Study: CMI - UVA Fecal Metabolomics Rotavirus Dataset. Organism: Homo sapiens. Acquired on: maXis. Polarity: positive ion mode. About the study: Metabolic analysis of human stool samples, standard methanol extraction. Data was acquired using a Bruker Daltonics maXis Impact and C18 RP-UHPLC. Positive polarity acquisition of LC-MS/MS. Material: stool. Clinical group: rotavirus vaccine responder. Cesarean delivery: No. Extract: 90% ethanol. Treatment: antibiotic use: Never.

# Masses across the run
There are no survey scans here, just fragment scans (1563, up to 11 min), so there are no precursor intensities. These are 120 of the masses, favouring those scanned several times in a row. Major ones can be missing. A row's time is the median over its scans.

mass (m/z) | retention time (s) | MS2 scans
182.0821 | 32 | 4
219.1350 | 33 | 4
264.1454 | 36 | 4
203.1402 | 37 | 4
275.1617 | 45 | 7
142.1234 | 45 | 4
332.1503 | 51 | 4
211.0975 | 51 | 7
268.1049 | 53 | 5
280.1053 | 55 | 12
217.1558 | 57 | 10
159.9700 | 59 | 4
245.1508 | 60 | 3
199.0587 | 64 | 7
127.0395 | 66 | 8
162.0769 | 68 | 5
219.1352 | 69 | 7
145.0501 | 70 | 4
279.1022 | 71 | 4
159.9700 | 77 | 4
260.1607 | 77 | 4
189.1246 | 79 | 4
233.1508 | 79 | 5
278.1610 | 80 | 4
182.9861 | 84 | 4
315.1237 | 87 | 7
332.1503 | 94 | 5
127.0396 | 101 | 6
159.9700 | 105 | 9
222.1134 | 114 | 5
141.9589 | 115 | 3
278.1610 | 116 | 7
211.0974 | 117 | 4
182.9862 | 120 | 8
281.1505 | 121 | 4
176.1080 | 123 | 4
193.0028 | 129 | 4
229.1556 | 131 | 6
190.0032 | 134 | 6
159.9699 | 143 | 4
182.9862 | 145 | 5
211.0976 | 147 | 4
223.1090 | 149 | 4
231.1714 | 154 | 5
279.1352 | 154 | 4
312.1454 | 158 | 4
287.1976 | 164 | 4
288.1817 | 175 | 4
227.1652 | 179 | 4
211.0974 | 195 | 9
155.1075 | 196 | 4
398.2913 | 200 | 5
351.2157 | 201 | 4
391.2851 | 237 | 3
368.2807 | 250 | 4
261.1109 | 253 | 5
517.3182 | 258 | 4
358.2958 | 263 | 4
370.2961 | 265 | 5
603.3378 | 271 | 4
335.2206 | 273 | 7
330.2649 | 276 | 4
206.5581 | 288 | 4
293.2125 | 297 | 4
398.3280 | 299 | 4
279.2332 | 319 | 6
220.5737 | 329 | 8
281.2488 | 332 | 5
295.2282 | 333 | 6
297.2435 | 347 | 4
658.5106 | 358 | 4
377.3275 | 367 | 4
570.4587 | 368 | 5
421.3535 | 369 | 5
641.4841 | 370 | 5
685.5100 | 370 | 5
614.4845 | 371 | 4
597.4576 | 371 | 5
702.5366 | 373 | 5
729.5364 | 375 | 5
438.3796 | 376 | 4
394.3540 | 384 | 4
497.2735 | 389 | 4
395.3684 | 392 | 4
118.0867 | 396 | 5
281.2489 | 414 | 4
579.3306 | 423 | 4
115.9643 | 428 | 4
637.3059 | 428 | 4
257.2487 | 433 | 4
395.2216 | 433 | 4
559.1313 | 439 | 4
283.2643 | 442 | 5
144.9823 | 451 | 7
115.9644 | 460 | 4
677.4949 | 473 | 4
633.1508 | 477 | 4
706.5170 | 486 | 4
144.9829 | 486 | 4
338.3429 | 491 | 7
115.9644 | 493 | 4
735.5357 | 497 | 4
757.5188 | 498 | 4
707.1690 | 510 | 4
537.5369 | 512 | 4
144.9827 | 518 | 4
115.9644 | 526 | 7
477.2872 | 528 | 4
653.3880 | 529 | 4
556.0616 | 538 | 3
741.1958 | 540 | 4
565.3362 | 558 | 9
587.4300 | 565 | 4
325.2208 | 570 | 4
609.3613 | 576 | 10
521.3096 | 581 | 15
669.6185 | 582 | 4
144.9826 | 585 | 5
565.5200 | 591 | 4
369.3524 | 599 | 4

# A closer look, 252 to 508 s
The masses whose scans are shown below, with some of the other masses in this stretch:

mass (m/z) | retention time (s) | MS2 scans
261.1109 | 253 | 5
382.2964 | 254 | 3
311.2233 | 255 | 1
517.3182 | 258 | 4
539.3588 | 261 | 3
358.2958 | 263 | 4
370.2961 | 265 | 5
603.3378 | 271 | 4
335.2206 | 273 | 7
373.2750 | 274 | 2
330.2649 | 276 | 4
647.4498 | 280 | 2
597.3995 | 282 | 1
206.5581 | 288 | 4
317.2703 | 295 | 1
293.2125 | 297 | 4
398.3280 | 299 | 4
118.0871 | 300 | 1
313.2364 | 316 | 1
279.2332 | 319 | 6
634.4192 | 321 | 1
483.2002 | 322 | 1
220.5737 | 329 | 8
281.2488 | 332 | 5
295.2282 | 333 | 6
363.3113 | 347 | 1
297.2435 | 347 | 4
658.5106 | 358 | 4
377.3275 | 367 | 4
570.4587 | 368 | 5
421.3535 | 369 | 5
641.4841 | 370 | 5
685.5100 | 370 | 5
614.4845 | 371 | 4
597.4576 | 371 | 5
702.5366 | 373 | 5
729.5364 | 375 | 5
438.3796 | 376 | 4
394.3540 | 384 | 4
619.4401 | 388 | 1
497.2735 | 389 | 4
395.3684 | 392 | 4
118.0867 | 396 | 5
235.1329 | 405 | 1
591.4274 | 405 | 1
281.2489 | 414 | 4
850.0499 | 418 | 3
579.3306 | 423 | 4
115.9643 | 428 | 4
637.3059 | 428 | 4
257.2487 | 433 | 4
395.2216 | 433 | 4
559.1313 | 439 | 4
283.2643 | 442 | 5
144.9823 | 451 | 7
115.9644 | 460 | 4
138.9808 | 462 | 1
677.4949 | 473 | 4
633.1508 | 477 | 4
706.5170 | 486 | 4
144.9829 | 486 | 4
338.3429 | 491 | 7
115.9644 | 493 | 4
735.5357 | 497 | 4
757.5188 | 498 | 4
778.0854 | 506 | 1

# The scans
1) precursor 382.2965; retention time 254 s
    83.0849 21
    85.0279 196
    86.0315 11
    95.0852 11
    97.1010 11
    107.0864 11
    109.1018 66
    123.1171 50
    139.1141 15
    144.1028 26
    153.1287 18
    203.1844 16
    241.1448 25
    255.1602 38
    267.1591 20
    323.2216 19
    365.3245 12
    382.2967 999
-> acylcarnitine; CAR 15:2; C22H39NO4; [M+H]+.

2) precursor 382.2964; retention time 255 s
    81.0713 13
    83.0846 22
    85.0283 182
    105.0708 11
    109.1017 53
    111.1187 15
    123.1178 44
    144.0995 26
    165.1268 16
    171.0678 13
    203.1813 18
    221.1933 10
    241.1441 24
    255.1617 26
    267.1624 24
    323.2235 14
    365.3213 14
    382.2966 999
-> Assigned product ions: 241.1441 C13H21O4+, 123.1178 C9H15+, 109.1017 C8H13+, 85.0283 C4H5O2+. Composition C22H40NO4+; not identified further. (p = 1.00)

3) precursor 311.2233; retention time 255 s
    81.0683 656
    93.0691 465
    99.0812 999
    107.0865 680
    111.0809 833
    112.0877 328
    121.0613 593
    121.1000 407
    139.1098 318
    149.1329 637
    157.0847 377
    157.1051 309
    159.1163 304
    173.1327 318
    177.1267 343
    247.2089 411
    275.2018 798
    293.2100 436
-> Fragments: 275.2018 C18H27O2+, 111.0809 C7H11O+, 107.0865 C8H11+, 99.0812 C6H11O+. C18H31O4+; most likely C18H30O4 as [M+H]+. No structure assigned. Much of the strong signal is not assigned to this ion.

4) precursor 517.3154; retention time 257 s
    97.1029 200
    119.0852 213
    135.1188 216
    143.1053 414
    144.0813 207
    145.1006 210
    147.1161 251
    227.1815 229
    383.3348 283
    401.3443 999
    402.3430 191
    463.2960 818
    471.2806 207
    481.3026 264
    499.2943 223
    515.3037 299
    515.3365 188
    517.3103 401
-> Ion formula probably C30H45O7+. A better scan would help confirm this. Much of the strong signal is not assigned to this ion.

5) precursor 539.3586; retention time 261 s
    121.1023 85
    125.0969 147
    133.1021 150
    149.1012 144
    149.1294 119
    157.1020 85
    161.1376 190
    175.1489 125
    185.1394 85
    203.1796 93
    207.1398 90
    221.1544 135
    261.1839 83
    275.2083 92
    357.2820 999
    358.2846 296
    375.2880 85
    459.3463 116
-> Fragments: 357.2820 C24H37O2+, 133.1021 C10H13+, 125.0969 C8H13O+. Ion formula probably C30H51O8+. (p = 0.61) Class: Steroids and steroid derivatives.

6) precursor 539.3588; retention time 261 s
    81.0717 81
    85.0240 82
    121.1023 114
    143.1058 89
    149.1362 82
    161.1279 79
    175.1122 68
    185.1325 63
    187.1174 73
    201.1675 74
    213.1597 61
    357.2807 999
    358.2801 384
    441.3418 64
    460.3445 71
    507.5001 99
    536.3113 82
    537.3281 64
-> Fragment formulas: 357.2807 C24H37O2+, 121.1023 C9H13+. Composition C30H51O8+; not identified further. (p = 0.90). Class: Steroids and steroid derivatives.
Possible structures for C30H50O8 [M+H]+ (probability):
CC(CCC(=O)O)C1CCC2C3CCC4CC(OC5OC(CO)C(O)C(O)C5O)CCC4(C)C3CCC12C 0.11
CC(CCC(=O)O)C1CCC2C3C(O)CC4CC(OC5OC(C)C(O)C(O)C5O)CCC4(C)C3CCC12C (in silico) 0.04
not listed 0.85

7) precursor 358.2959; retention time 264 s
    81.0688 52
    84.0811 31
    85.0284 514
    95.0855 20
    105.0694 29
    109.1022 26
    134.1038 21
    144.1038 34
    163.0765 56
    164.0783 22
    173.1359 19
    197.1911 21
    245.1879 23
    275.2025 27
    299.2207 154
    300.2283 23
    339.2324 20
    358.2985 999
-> Peaks explained: 163.0765 C10H11O2+, 85.0284 C4H5O2+, 84.0811 C5H10N+. Level 3: CAR 13:0 | C20H39NO4 | [M+H]+.

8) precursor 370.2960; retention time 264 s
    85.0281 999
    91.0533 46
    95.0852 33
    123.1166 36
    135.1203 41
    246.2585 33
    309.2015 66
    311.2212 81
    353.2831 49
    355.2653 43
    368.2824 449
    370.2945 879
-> Peaks explained: 311.2212 C18H31O4+, 85.0281 C4H5O2+. Composition C21H40NO4+; not identified further. (p = 0.99)

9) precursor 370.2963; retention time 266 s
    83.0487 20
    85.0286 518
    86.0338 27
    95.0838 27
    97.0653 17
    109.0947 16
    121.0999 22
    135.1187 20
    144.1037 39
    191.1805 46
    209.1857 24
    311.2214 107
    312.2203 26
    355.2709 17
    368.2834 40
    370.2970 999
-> Fragments: 311.2214 C18H31O4+, 191.1805 C14H23+, 85.0286 C4H5O2+. Fragments are those of a acylcarnitine. Mass fits CAR 14:1, C21H39NO4, as [M+H]+. The chain is known only by its carbons and double bonds.

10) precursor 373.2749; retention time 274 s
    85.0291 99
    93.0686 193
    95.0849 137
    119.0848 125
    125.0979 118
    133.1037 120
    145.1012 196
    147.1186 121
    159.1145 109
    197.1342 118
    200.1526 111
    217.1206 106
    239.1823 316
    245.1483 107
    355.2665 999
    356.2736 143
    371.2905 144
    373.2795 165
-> Assigned product ions: 355.2665 C24H35O2+, 197.1342 C15H17+, 145.1012 C11H13+, 85.0291 C4H5O2+. Composition C24H37O3+; not identified further.

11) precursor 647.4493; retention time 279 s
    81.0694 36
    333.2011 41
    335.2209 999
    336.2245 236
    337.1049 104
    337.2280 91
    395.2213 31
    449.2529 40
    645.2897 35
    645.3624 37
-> Ion formula probably C36H64NaO8+. A better scan would help confirm this. (p = 0.81)

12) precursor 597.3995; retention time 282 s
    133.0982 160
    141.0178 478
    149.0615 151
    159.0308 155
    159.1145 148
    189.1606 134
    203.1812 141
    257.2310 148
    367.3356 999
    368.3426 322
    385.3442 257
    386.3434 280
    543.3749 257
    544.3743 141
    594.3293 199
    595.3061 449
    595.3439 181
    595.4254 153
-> Ion formula probably C33H57O9+. This spectrum alone may not be enough to confirm it.

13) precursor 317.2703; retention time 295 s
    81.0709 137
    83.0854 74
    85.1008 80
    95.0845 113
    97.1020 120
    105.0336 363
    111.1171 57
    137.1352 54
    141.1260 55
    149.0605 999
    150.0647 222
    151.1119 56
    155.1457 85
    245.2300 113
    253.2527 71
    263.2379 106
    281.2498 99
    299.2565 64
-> C18H37O4+; most likely C18H36O4 as [M+H]+. No structure assigned.

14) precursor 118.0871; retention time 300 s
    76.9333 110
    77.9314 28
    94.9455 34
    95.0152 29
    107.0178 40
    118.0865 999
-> Ion formula probably C5H12NO2+.

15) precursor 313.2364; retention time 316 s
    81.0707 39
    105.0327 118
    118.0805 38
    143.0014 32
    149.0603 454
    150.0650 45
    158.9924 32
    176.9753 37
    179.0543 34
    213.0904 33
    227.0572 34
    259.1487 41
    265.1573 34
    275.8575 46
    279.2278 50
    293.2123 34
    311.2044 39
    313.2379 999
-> Low-mass fragments fit 81.0707 C6H9+.

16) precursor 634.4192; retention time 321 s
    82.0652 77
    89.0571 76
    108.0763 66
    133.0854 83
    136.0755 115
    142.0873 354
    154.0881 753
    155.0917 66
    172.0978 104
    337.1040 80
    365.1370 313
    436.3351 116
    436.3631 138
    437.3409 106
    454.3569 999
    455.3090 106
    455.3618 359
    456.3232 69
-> Neutral losses: C6H12O6 to 454.3569. Low-mass fragments fit 172.0978 C8H14NO3+, 142.0873 C7H12NO2+, 82.0652 C5H8N+.

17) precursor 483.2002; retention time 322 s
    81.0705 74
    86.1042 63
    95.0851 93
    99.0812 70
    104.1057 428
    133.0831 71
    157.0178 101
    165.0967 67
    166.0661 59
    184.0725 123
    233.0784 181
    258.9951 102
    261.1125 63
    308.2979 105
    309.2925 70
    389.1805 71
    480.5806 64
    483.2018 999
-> Low-mass fragments fit 99.0812 C6H11O+, 95.0851 C7H11+, 81.0705 C6H9+.

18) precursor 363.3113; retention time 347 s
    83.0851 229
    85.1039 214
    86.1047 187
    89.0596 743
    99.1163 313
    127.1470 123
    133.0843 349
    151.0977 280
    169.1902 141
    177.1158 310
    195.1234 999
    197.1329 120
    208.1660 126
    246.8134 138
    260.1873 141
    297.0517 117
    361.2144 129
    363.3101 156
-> Peaks explained: 195.1234 C8H19O5+, 99.1163 C7H15+. [M+H]+ of C20H42O5; a weak lead is 3,6,9,12-Tetraoxatetracosan-1-ol, CCCCCCCCCCCCOCCOCCOCCOCCO or something close to it. (p = 0.59). Class: Organooxygen compounds.
Possible structures for C20H42O5 [M+H]+ (probability):
3,6,9,12-Tetraoxatetracosan-1-ol, CCCCCCCCCCCCOCCOCCOCCOCCO 0.22
2-[2-[2-[2-(4-methylundecoxy)ethoxy]ethoxy]ethoxy]ethanol, CCCCCCCC(C)CCCOCCOCCOCCOCCO 0.09
2-[2-[2-[2-(3-ethyldecoxy)ethoxy]ethoxy]ethoxy]ethanol, CCCCCCCC(CC)CCOCCOCCOCCOCCO 0.03
2-[2-[2-[2-(5-methylundecoxy)ethoxy]ethoxy]ethoxy]ethanol, CCCCCCC(C)CCCCOCCOCCOCCOCCO 0.03
not listed 0.63

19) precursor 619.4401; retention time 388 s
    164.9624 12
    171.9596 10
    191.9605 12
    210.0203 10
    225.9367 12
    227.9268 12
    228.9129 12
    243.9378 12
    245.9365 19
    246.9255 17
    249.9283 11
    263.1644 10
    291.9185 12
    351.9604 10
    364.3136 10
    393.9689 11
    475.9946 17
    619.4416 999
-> Ion formula probably C31H64NaO10+. Another ion of the same compound would help confirm this.

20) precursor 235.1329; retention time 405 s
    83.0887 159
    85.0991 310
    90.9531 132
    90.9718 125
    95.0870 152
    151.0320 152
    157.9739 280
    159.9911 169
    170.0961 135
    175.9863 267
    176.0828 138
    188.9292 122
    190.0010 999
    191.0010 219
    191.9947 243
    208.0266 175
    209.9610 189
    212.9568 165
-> Ion formula probably C14H19O3+. A better scan would help confirm this. Much of the strong signal is not assigned to this ion.

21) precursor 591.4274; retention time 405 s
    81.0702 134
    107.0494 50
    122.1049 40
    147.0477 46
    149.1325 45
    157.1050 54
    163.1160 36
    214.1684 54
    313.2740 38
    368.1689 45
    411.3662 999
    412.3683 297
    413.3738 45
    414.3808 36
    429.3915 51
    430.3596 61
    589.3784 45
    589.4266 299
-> Ion formula probably C35H59O7+. A better scan would help confirm this.

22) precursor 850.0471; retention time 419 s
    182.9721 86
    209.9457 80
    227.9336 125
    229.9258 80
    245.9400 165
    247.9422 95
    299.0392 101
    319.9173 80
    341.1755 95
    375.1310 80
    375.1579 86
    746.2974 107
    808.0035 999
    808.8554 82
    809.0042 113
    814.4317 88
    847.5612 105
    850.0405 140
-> Neutral losses: C3H6 to 808.0035.

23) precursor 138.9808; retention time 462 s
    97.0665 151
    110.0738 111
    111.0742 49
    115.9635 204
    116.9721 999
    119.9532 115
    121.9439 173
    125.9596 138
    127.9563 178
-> Reads as inorganic or metal-containing ion. A better scan would help confirm this. (p = 0.76)

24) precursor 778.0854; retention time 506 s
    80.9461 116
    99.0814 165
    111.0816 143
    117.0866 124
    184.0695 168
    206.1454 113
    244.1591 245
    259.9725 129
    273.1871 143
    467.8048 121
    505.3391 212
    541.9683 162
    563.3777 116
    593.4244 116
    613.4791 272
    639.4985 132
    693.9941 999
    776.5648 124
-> Low-mass fragments fit 111.0816 C7H11O+, 99.0814 C6H11O+.

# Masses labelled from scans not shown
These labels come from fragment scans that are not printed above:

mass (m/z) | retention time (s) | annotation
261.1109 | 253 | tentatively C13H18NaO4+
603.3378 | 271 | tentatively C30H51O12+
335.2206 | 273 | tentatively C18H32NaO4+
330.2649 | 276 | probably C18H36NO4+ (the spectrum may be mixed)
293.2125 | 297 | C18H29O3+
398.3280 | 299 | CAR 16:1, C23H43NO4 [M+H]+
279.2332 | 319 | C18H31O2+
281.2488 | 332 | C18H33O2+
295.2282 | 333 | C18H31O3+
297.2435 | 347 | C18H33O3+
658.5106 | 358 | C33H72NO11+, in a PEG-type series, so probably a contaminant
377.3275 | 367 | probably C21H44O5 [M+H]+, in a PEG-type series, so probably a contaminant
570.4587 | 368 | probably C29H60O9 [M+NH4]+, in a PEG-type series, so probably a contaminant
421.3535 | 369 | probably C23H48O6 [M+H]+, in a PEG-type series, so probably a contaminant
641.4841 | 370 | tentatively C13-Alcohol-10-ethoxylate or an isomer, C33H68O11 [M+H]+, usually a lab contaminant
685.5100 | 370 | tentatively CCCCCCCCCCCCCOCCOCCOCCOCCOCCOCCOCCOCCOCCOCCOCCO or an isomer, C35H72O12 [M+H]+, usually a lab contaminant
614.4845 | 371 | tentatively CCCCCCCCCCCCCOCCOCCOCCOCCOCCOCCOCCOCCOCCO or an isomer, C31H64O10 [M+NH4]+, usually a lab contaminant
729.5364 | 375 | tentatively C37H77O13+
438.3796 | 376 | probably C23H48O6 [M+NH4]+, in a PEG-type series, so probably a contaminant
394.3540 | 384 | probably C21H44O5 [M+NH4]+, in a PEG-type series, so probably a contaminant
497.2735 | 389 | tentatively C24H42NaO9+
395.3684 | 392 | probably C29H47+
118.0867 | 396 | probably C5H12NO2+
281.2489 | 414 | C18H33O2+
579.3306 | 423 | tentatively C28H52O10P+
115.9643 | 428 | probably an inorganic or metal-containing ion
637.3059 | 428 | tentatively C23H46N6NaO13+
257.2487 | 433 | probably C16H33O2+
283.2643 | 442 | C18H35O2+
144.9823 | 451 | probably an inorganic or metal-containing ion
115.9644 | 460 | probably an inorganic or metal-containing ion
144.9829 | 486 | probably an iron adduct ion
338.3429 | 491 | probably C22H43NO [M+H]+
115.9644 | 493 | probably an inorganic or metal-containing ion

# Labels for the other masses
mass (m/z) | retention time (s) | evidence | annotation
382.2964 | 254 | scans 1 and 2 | CAR 15:2, C22H39NO4 [M+H]+
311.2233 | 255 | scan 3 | probably C18H30O4 [M+H]+ (the spectrum may be mixed)
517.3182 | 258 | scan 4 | tentatively C30H45O7+ (the spectrum may be mixed)
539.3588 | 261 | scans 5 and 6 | tentatively C30H51O8+
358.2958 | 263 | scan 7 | CAR 13:0, C20H39NO4 [M+H]+
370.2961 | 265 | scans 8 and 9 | CAR 14:1, C21H39NO4 [M+H]+
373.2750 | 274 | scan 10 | probably C24H37O3+
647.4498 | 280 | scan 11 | tentatively C36H64NaO8+
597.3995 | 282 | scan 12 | tentatively C33H57O9+
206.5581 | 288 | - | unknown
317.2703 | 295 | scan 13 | probably C18H36O4 [M+H]+
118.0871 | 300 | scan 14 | tentatively C5H12NO2+
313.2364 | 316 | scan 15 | unknown
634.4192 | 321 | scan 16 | unknown
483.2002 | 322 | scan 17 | unknown
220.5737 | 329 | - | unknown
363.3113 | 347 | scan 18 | tentatively 3,6,9,12-Tetraoxatetracosan-1-ol or an isomer, C20H42O5 [M+H]+, usually a lab contaminant
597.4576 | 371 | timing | probably [M+H]+ of the molecule that gives 614.4845 (tentatively CCCCCCCCCCCCCOCCOCCOCCOCCOCCOCCOCCOCCOCCO or an isomer), usually a lab contaminant
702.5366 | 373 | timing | probably [M+NH4]+ of the molecule that gives 685.5100 (C35H72O12), usually a lab contaminant
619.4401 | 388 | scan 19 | tentatively C31H64NaO10+
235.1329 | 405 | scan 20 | tentatively C14H19O3+ (the spectrum may be mixed)
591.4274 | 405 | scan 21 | tentatively C35H59O7+
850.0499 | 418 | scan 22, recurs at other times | unknown (perhaps background, or a peak's tail)
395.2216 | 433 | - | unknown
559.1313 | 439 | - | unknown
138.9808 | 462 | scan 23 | probably an inorganic or metal-containing ion
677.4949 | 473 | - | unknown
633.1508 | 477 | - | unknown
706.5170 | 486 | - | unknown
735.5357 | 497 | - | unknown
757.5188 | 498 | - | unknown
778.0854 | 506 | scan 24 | unknown

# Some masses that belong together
- At 370 s, 2 masses probably come from one molecule, tentatively CCCCCCCCCCCCCOCCOCCOCCOCCOCCOCCOCCOCCOCCOCCOCCO or an isomer (C35H72O12), usually a lab contaminant: 685.5100 [M+H]+ and 702.5366 [M+NH4]+.
- At 371 s, 2 masses probably come from one molecule, tentatively CCCCCCCCCCCCCOCCOCCOCCOCCOCCOCCOCCOCCOCCO or an isomer (C31H64O10), usually a lab contaminant: 614.4845 [M+NH4]+ and 597.4576 [M+H]+.